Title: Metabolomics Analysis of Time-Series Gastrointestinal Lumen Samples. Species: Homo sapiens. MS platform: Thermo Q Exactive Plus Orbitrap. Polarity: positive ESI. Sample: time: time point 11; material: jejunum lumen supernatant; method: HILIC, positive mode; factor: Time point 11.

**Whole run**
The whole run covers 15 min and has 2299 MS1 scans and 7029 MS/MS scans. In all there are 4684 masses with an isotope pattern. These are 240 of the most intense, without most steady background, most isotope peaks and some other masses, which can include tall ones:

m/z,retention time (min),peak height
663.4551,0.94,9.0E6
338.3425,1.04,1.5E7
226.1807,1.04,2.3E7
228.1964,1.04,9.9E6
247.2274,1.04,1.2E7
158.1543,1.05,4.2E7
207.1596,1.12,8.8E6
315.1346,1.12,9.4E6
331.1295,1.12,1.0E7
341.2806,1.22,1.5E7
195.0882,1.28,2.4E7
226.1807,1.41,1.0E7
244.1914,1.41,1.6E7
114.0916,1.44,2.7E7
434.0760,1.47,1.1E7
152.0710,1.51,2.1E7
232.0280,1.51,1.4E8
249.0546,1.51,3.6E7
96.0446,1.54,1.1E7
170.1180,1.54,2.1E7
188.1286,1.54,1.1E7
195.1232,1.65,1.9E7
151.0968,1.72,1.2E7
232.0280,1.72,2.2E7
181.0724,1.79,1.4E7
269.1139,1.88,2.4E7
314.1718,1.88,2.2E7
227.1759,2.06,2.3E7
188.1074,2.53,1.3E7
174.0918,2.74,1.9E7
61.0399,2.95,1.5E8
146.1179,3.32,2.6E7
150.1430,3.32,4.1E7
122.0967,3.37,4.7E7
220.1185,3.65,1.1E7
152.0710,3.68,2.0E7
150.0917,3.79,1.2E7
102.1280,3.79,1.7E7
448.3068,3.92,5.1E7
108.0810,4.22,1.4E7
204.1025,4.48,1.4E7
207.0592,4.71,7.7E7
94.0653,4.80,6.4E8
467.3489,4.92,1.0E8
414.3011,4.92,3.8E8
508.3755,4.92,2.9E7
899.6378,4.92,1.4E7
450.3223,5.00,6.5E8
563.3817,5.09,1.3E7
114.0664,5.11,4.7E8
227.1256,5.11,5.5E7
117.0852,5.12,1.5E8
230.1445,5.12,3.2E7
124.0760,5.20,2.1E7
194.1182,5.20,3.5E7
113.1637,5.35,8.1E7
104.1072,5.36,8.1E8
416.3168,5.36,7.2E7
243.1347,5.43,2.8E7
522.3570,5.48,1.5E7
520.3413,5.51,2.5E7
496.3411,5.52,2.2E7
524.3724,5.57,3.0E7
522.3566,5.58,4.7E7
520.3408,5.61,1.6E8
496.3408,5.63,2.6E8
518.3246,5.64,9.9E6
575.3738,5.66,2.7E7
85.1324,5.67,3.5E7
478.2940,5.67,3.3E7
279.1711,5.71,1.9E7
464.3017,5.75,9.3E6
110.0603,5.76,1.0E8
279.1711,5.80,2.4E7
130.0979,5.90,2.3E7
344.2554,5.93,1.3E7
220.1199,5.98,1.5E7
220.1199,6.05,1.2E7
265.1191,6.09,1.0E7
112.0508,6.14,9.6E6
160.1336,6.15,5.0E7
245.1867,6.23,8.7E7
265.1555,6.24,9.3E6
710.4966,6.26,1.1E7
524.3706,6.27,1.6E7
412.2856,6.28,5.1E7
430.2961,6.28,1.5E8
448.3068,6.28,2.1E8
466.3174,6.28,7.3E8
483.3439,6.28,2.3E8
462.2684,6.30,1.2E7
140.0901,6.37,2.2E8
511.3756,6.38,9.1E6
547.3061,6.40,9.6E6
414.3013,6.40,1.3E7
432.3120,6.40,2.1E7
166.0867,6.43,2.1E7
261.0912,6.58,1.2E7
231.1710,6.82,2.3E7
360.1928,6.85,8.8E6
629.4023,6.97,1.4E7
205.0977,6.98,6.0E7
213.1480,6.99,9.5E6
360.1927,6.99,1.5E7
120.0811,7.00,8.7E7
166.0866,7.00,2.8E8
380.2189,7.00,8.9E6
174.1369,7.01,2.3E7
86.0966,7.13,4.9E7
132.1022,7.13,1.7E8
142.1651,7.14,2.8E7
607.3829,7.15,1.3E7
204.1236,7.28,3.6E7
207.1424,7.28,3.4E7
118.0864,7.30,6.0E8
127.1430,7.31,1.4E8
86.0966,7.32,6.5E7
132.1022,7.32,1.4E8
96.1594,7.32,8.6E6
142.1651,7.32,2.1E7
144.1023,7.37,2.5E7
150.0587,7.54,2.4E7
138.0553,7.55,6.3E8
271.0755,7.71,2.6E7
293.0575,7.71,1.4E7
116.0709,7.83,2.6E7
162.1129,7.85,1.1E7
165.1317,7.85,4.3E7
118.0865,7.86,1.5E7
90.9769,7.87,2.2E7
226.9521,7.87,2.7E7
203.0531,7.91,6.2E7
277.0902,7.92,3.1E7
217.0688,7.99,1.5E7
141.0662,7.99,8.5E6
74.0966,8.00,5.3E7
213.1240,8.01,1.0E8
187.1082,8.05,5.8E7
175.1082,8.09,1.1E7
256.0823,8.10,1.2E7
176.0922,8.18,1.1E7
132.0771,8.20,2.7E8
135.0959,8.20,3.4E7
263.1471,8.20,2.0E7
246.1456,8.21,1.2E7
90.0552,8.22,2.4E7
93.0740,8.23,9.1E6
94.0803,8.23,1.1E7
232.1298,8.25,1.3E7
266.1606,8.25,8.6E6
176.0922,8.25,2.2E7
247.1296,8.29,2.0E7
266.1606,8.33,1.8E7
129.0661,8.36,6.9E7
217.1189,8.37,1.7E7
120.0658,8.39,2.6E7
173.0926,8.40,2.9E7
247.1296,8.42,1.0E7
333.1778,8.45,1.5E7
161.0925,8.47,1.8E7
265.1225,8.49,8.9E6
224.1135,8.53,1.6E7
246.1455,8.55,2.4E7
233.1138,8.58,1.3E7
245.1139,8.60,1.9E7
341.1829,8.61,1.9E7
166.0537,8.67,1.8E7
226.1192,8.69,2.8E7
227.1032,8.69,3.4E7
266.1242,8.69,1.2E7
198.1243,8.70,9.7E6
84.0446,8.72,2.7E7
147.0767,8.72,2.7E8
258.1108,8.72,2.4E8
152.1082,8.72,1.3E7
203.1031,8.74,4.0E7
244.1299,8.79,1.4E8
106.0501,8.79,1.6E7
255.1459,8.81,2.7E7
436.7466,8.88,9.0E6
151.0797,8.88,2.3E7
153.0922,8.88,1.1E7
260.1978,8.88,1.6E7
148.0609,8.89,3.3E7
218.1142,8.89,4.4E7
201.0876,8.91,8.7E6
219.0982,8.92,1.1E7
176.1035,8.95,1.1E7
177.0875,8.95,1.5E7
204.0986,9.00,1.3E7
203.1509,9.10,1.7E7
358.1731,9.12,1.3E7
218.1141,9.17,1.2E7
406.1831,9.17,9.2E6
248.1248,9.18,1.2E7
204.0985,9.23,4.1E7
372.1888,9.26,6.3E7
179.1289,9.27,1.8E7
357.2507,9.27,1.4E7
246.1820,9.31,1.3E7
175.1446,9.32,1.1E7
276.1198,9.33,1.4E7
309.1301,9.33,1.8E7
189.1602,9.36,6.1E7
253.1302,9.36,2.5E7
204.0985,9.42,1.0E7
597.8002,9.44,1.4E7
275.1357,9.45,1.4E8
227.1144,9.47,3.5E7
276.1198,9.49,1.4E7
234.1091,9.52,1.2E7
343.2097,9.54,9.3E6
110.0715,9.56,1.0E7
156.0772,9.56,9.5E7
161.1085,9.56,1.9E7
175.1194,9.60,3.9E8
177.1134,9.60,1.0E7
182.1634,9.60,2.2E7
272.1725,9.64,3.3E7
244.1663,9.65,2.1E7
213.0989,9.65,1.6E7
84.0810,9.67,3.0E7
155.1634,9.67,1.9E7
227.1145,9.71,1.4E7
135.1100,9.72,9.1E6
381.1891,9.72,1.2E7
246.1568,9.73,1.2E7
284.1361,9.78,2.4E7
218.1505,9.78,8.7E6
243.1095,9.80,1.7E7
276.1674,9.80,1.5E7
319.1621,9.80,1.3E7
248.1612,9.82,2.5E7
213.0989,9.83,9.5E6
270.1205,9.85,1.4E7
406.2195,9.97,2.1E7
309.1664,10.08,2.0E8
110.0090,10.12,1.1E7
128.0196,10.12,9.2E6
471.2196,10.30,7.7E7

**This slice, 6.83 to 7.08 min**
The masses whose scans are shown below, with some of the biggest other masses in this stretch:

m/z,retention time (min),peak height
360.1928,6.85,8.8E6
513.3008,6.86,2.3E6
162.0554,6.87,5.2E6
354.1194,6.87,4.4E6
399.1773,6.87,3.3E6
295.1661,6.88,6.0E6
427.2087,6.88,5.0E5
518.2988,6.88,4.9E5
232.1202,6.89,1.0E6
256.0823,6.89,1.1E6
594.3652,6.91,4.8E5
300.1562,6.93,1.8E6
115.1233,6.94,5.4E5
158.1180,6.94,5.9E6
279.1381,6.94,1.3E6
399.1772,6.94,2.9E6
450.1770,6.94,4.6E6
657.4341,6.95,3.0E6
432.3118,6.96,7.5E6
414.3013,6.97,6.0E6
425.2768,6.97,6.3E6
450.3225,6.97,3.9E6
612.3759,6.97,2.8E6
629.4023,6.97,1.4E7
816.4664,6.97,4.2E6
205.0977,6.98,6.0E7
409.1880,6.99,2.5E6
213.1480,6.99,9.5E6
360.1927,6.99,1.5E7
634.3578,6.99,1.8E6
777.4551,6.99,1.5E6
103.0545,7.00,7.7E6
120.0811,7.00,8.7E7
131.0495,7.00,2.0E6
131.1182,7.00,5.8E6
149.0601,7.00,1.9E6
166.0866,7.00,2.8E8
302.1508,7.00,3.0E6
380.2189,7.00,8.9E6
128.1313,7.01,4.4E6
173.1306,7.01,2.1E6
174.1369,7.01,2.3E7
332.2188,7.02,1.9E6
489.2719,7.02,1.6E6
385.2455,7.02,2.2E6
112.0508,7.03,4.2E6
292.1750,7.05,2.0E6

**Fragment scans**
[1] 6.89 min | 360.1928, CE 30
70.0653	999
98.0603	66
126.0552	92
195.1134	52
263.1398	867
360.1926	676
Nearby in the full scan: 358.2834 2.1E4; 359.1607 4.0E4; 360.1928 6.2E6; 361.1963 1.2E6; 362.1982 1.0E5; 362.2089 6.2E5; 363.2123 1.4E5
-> [M+H]+ of C19H25N3O4; a weak lead is Pro-Pro-Phe, O=C(O)C(Cc1ccccc1)NC(=O)C1CCCN1C(=O)C1CCCN1 or something close to it. (p = 0.56). Class: Polypeptides.
Annotated peaks:
- 360.1926: C19H26N3O4+ precursor
- 263.1398: C14H19N2O3+ (loss of C5H7NO)
- 195.1134: C10H15N2O2+
- 126.0552: C6H8NO2+
- 98.0603: C5H8NO+
- 70.0653: C4H8N+

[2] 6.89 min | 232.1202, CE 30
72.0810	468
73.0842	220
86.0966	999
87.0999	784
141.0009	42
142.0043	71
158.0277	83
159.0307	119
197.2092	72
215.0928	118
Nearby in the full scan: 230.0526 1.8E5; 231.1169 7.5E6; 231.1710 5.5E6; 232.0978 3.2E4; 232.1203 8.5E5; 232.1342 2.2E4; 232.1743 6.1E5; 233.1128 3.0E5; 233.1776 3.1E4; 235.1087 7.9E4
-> Precursor loses NH3 to 215.0928. Small ions: 86.0966 C5H12N+, 72.0810 C4H10N+. Formula: undetermined. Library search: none.

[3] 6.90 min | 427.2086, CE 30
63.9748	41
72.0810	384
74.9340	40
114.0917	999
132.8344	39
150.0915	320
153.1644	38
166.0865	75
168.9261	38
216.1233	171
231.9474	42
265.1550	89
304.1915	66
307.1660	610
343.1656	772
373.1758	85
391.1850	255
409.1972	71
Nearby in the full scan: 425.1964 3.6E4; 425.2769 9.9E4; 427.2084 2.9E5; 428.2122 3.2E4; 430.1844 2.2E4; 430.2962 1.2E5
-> C20H31N2O8+; most likely C20H30N2O8 as [M+H]+. No structure assigned. (p = 0.92). Class: Carboxylic acids and derivatives. A better scan would help confirm this.
Annotated peaks:
- 409.1972: C20H29N2O7+ (loss of H2O)
- 373.1758: C20H25N2O5+ (loss of 3 H2O)
- 343.1656: C19H23N2O4+
- 307.1660: C16H23N2O4+
- 304.1915: C18H26NO3+
- 265.1550: C14H21N2O3+
- 216.1233: C10H18NO4+
- 166.0865: C9H12NO2+
- 150.0915: C9H12NO+
- 114.0917: C6H12NO+
- 72.0810: C4H10N+

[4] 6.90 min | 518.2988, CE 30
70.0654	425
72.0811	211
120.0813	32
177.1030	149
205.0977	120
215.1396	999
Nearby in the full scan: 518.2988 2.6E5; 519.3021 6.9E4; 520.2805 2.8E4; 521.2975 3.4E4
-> Tentative composition C26H40N5O6+. (p = 0.65).
Annotated peaks:
- 215.1396: C10H19N2O3+
- 205.0977: C11H13N2O2+
- 177.1030: C10H13N2O+
- 72.0811: C4H10N+
- 70.0654: C4H8N+

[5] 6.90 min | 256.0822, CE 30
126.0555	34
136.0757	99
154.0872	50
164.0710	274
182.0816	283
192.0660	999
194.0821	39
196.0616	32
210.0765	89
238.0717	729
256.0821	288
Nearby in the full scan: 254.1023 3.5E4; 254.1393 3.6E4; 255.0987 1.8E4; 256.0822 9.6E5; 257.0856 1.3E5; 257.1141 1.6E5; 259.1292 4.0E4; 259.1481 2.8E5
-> Ion formula C11H14NO6+; adduct and structure open. (p = 0.99). Class: Carboxylic acids and derivatives.
Annotated peaks:
- 256.0821: C11H14NO6+ precursor
- 238.0717: C11H12NO5+ (loss of H2O)
- 210.0765: C10H12NO4+ (loss of CH2O2)
- 192.0660: C10H10NO3+ (loss of CH2O2 + H2O)
- 182.0816: C9H12NO3+ (loss of C2H2O3)
- 164.0710: C9H10NO2+ (loss of C2H4O4)
- 154.0872: C8H12NO2+
- 136.0757: C8H10NO+

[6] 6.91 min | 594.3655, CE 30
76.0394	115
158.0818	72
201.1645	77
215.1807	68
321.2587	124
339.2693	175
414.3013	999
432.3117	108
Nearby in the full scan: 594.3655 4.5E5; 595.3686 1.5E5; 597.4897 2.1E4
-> Tentative composition C32H52NO9+. (p = 0.86).
Annotated peaks:
- 432.3117: C26H42NO4+
- 414.3013: C26H40NO3+
- 339.2693: C24H35O+
- 321.2587: C24H33+
- 215.1807: C16H23+
- 201.1645: C15H21+
- 158.0818: C7H12NO3+
- 76.0394: C2H6NO2+

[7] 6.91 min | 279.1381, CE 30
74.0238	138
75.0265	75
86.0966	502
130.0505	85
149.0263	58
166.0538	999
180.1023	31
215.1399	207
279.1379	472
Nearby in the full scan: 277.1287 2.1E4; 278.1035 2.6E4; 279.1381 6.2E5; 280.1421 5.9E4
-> C11H23N2O4S+; most likely C11H22N2O4S as [M+H]+. No structure assigned. (p = 0.97). Class: Carboxylic acids and derivatives.
Annotated peaks:
- 279.1379: C11H23N2O4S+ precursor
- 215.1399: C10H19N2O3+ (loss of CH4OS)
- 166.0538: C5H12NO3S+
- 130.0505: C5H8NO3+
- 86.0966: C5H12N+
- 75.0265: C3H7S+
- 74.0238: C2H4NO2+
Structure candidates for C11H22N2O4S [M+H]+, most likely first:
- Ile-Met(O), CCC(C)C(N)C(=O)NC(CC[S+](C)[O-])C(=O)O (0.22)
- CC(C)CC(N)C(=O)NC(CCS(C)=O)C(=O)O (0.18)
- not listed (0.60)

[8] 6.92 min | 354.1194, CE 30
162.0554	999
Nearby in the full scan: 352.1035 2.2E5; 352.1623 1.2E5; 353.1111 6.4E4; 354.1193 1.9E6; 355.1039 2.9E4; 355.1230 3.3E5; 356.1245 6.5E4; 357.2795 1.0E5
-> [M+H]+ of C16H19NO8; a weak lead is Nc1cc(C=CC(=O)OC2CC(O)(C(=O)O)CC(O)C2O)ccc1O or something close to it. (p = 0.51). Class: Organooxygen compounds.
Annotated peaks:
- 162.0554: C9H8NO2+
Structure candidates for C16H19NO8 [M+H]+, most likely first:
- Nc1cc(C=CC(=O)OC2CC(O)(C(=O)O)CC(O)C2O)ccc1O (0.25)
- Nc1ccc(C=CC(=O)OC2CC(O)(C(=O)O)CC(O)C2O)cc1O (0.12)
- Nc1cc(C=CC(=O)OC2C(O)CC(O)(C(=O)O)CC2O)ccc1O (0.03)
- not listed (0.60)

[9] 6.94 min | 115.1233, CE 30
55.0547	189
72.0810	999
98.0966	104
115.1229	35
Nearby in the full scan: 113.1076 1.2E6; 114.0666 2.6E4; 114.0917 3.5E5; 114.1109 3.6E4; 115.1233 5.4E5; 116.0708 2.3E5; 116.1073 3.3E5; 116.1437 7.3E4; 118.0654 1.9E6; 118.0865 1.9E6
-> C6H15N2+; most likely C6H14N2 as [M+H]+. No structure assigned. (p = 0.74).
Annotated peaks:
- 115.1229: C6H15N2+ precursor
- 98.0966: C6H12N+ (loss of NH3)
- 72.0810: C4H10N+ (loss of C2H5N)
- 55.0547: C4H7+ (loss of C2H8N2)
Structure candidates for C6H14N2 [M+H]+, most likely first:
- 2,4,5-trimethylimidazolidine, CC1NC(C)C(C)N1 (0.04)
- 2-methyl-1,3-diazepane, CC1NCCCCN1 (0.04)
- N'-ethenylbutane-1,4-diamine, C=CNCCCCN (0.04)
- 2-(aziridin-1-yl)-2-methylpropan-1-amine, CC(C)(CN)N1CC1 (0.03)
- not listed (0.85)

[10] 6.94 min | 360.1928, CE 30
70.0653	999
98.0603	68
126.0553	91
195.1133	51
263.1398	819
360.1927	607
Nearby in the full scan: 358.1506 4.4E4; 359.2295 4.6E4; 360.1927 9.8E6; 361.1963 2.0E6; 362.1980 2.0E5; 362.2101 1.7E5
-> [M+H]+ of C19H25N3O4; a weak lead is Pro-Pro-Phe, O=C(O)C(Cc1ccccc1)NC(=O)C1CCCN1C(=O)C1CCCN1 or something close to it. (p = 0.57).
Annotated peaks:
- 360.1927: C19H26N3O4+ precursor
- 263.1398: C14H19N2O3+ (loss of C5H7NO)
- 195.1133: C10H15N2O2+
- 126.0553: C6H8NO2+
- 98.0603: C5H8NO+
- 70.0653: C4H8N+

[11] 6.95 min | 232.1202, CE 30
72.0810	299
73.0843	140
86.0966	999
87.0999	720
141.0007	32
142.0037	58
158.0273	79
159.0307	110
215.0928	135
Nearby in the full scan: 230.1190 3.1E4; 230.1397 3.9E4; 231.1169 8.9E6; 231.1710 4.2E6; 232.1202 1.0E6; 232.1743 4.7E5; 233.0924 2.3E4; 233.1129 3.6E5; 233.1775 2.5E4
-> Precursor loses NH3 to 215.0928. Small ions: 86.0966 C5H12N+, 72.0810 C4H10N+. Formula: undetermined. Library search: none.

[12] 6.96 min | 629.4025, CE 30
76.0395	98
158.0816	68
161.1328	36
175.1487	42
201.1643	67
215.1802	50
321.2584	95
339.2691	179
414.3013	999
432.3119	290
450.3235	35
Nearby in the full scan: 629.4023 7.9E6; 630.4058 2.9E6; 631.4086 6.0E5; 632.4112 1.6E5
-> C32H57N2O10+; most likely C32H53NO10 as [M+NH4]+. No structure assigned.

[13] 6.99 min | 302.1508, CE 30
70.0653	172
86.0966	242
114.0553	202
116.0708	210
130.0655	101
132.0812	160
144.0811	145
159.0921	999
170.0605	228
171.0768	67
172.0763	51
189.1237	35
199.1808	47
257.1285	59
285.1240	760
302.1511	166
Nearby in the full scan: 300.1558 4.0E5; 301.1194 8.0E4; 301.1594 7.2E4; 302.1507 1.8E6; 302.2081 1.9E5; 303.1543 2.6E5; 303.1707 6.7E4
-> Level 3: C16H19N3O3 | [M+H]+ | trp-pro or isomer | NC(Cc1c[nH]c2ccccc12)C(=O)N1CCCC1C(=O)O. (Organic acids and derivatives / Carboxylic acids and derivatives).
Annotated peaks:
- 302.1511: C16H20N3O3+ precursor
- 285.1240: C16H17N2O3+ (loss of NH3)
- 257.1285: C15H17N2O2+ (loss of CH3NO)
- 170.0605: C11H8NO+
- 159.0921: C10H11N2+
- 144.0811: C10H10N+
- 132.0812: C9H10N+

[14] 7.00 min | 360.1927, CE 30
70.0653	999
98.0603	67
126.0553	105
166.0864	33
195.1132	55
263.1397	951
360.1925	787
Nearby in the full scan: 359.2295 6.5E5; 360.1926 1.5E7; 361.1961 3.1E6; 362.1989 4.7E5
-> [M+H]+ of C19H25N3O4; a weak lead is Pro-Pro-Phe, O=C(O)C(Cc1ccccc1)NC(=O)C1CCCN1C(=O)C1CCCN1 or something close to it. (p = 0.57). Class: Polypeptides.
Annotated peaks:
- 360.1925: C19H26N3O4+ precursor
- 263.1397: C14H19N2O3+ (loss of C5H7NO)
- 195.1132: C10H15N2O2+
- 126.0553: C6H8NO2+
- 98.0603: C5H8NO+
- 70.0653: C4H8N+

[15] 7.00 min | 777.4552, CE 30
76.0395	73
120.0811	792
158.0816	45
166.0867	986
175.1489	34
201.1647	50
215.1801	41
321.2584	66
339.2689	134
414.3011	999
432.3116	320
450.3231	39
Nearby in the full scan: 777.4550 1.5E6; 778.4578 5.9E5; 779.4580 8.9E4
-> Small ions: 166.0867 C9H12NO2+, 120.0811 C8H10N+, 76.0395 C2H6NO2+. Formula: undetermined. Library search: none.

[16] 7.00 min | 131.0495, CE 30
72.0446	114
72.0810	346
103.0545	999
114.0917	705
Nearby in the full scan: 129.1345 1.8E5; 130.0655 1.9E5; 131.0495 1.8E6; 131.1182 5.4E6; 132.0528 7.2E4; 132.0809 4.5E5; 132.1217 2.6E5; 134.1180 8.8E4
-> Ion formula C9H7O+; adduct and structure open. A better scan would help confirm this. Much of the strong signal is not assigned to this ion. The spectrum may be mixed.

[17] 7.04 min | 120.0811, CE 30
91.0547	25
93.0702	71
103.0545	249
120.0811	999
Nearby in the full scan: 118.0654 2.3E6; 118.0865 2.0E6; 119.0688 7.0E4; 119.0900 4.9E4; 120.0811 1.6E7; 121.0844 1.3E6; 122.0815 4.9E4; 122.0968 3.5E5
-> Ion formula C8H10N+; adduct and structure open. May be an in-source fragment. (p = 1.00).
Annotated peaks:
- 120.0811: C8H10N+ precursor
- 103.0545: C8H7+ (loss of NH3)
- 93.0702: C7H9+ (loss of HCN)
- 91.0547: C7H7+ (loss of CH3N)

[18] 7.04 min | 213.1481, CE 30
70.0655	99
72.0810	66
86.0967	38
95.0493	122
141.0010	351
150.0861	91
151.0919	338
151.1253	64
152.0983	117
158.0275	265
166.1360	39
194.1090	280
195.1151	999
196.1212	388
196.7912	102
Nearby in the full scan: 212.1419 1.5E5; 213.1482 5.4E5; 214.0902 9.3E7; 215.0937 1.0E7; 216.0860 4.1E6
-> Small ions: 95.0493 C6H7O+. Formula: undetermined. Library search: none.

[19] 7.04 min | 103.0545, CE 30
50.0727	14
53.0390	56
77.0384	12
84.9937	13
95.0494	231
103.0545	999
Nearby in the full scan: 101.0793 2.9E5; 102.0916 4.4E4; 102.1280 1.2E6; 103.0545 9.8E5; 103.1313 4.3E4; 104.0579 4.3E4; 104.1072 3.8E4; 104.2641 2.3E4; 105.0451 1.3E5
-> Comes out with scan 17, which has this ion among its fragments, so it may be a piece formed before the scan. Without that clue: Ion formula C8H7+; adduct and structure open. A better scan would help confirm this.

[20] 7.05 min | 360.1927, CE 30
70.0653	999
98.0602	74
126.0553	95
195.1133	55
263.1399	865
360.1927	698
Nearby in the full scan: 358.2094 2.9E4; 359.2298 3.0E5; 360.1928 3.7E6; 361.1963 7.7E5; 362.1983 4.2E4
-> [M+H]+ of C19H25N3O4; a weak lead is Pro-Pro-Phe, O=C(O)C(Cc1ccccc1)NC(=O)C1CCCN1C(=O)C1CCCN1 or something close to it. (p = 0.57). Class: Polypeptides.
Annotated peaks:
- 360.1927: C19H26N3O4+ precursor
- 263.1399: C14H19N2O3+ (loss of C5H7NO)
- 195.1133: C10H15N2O2+
- 126.0553: C6H8NO2+
- 98.0602: C5H8NO+
- 70.0653: C4H8N+

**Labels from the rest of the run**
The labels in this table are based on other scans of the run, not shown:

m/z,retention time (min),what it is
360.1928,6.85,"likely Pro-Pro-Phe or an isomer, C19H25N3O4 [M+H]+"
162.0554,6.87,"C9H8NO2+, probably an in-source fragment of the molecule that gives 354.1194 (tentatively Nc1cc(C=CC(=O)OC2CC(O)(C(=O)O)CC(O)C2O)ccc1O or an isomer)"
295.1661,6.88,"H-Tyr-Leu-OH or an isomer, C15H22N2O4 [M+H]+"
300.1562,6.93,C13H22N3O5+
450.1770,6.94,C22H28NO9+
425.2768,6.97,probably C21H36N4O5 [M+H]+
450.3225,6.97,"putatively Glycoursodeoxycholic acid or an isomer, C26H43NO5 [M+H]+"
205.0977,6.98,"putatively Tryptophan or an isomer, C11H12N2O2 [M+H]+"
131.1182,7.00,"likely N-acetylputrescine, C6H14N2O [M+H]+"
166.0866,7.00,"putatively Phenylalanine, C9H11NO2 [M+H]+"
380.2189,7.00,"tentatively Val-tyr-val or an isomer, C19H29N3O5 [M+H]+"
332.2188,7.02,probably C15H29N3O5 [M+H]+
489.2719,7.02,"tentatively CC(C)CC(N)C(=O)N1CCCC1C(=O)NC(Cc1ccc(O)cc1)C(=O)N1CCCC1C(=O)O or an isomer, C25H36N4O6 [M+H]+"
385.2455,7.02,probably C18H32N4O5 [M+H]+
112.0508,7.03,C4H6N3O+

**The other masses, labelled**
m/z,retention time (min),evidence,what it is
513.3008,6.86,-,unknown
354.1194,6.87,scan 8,"tentatively Nc1cc(C=CC(=O)OC2CC(O)(C(=O)O)CC(O)C2O)ccc1O or an isomer, C16H19NO8 [M+H]+"
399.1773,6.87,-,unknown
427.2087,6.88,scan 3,probably C20H30N2O8 [M+H]+
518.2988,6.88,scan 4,tentatively C26H40N5O6+
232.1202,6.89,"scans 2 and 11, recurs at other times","unknown (perhaps background, or a peak's tail)"
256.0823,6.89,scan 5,C11H14NO6+
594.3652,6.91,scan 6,tentatively C32H52NO9+
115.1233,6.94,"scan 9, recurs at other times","probably C6H14N2 [M+H]+ (perhaps background, or a peak's tail)"
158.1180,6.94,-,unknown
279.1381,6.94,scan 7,probably C11H22N2O4S [M+H]+
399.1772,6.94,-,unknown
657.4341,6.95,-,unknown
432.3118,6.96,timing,probably [M+H-H2O]+ of the molecule that gives 450.3225 (putatively Glycoursodeoxycholic acid or an isomer)
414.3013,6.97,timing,probably [M+H-2H2O]+ of the molecule that gives 450.3225 (putatively Glycoursodeoxycholic acid or an isomer)
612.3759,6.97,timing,probably [M+H]+ of the molecule that gives 629.4023 (C32H53NO10)
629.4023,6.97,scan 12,probably C32H53NO10 [M+NH4]+
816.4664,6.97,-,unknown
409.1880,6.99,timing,probably [2M+H]+ of the molecule that gives 205.0977 (putatively Tryptophan or an isomer)
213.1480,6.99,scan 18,unknown
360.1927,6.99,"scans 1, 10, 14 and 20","tentatively Pro-Pro-Phe or an isomer, C19H25N3O4 [M+H]+"
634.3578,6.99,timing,probably [M+Na]+ of the molecule that gives 629.4023 (C32H53NO10)
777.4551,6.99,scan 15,unknown
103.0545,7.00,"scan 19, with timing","C8H7+, probably an in-source fragment of the molecule that gives 120.0811 (C8H10N+)"
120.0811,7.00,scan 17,C8H10N+
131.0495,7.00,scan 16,probably C9H7O+ (the spectrum may be mixed)
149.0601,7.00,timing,probably [M+H-NH3]+ of the molecule that gives 166.0866 (putatively Phenylalanine)
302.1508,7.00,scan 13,"tentatively trp-pro or an isomer, C16H19N3O3 [M+H]+"
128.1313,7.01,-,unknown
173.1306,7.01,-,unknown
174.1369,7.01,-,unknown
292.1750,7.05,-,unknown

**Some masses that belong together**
- At 6.87 min, 2 masses probably come from one molecule, tentatively Nc1cc(C=CC(=O)OC2CC(O)(C(=O)O)CC(O)C2O)ccc1O or an isomer (C16H19NO8): 354.1194 [M+H]+ and 162.0554 fragment.
- At 6.97 min, 3 masses probably come from one molecule, putatively Glycoursodeoxycholic acid or an isomer (C26H43NO5): 450.3225 [M+H]+, 432.3118 [M+H-H2O]+ and 414.3013 [M+H-2H2O]+.
- At 6.97 min, 3 masses probably come from one molecule, C32H53NO10: 629.4023 [M+NH4]+, 612.3759 [M+H]+ and 634.3578 [M+Na]+.
- At 6.98 min, 2 masses probably come from one molecule, putatively Tryptophan or an isomer (C11H12N2O2): 205.0977 [M+H]+ and 409.1880 [2M+H]+.
- At 7.00 min, 2 masses probably come from one molecule, putatively Phenylalanine (C9H11NO2): 166.0866 [M+H]+ and 149.0601 [M+H-NH3]+.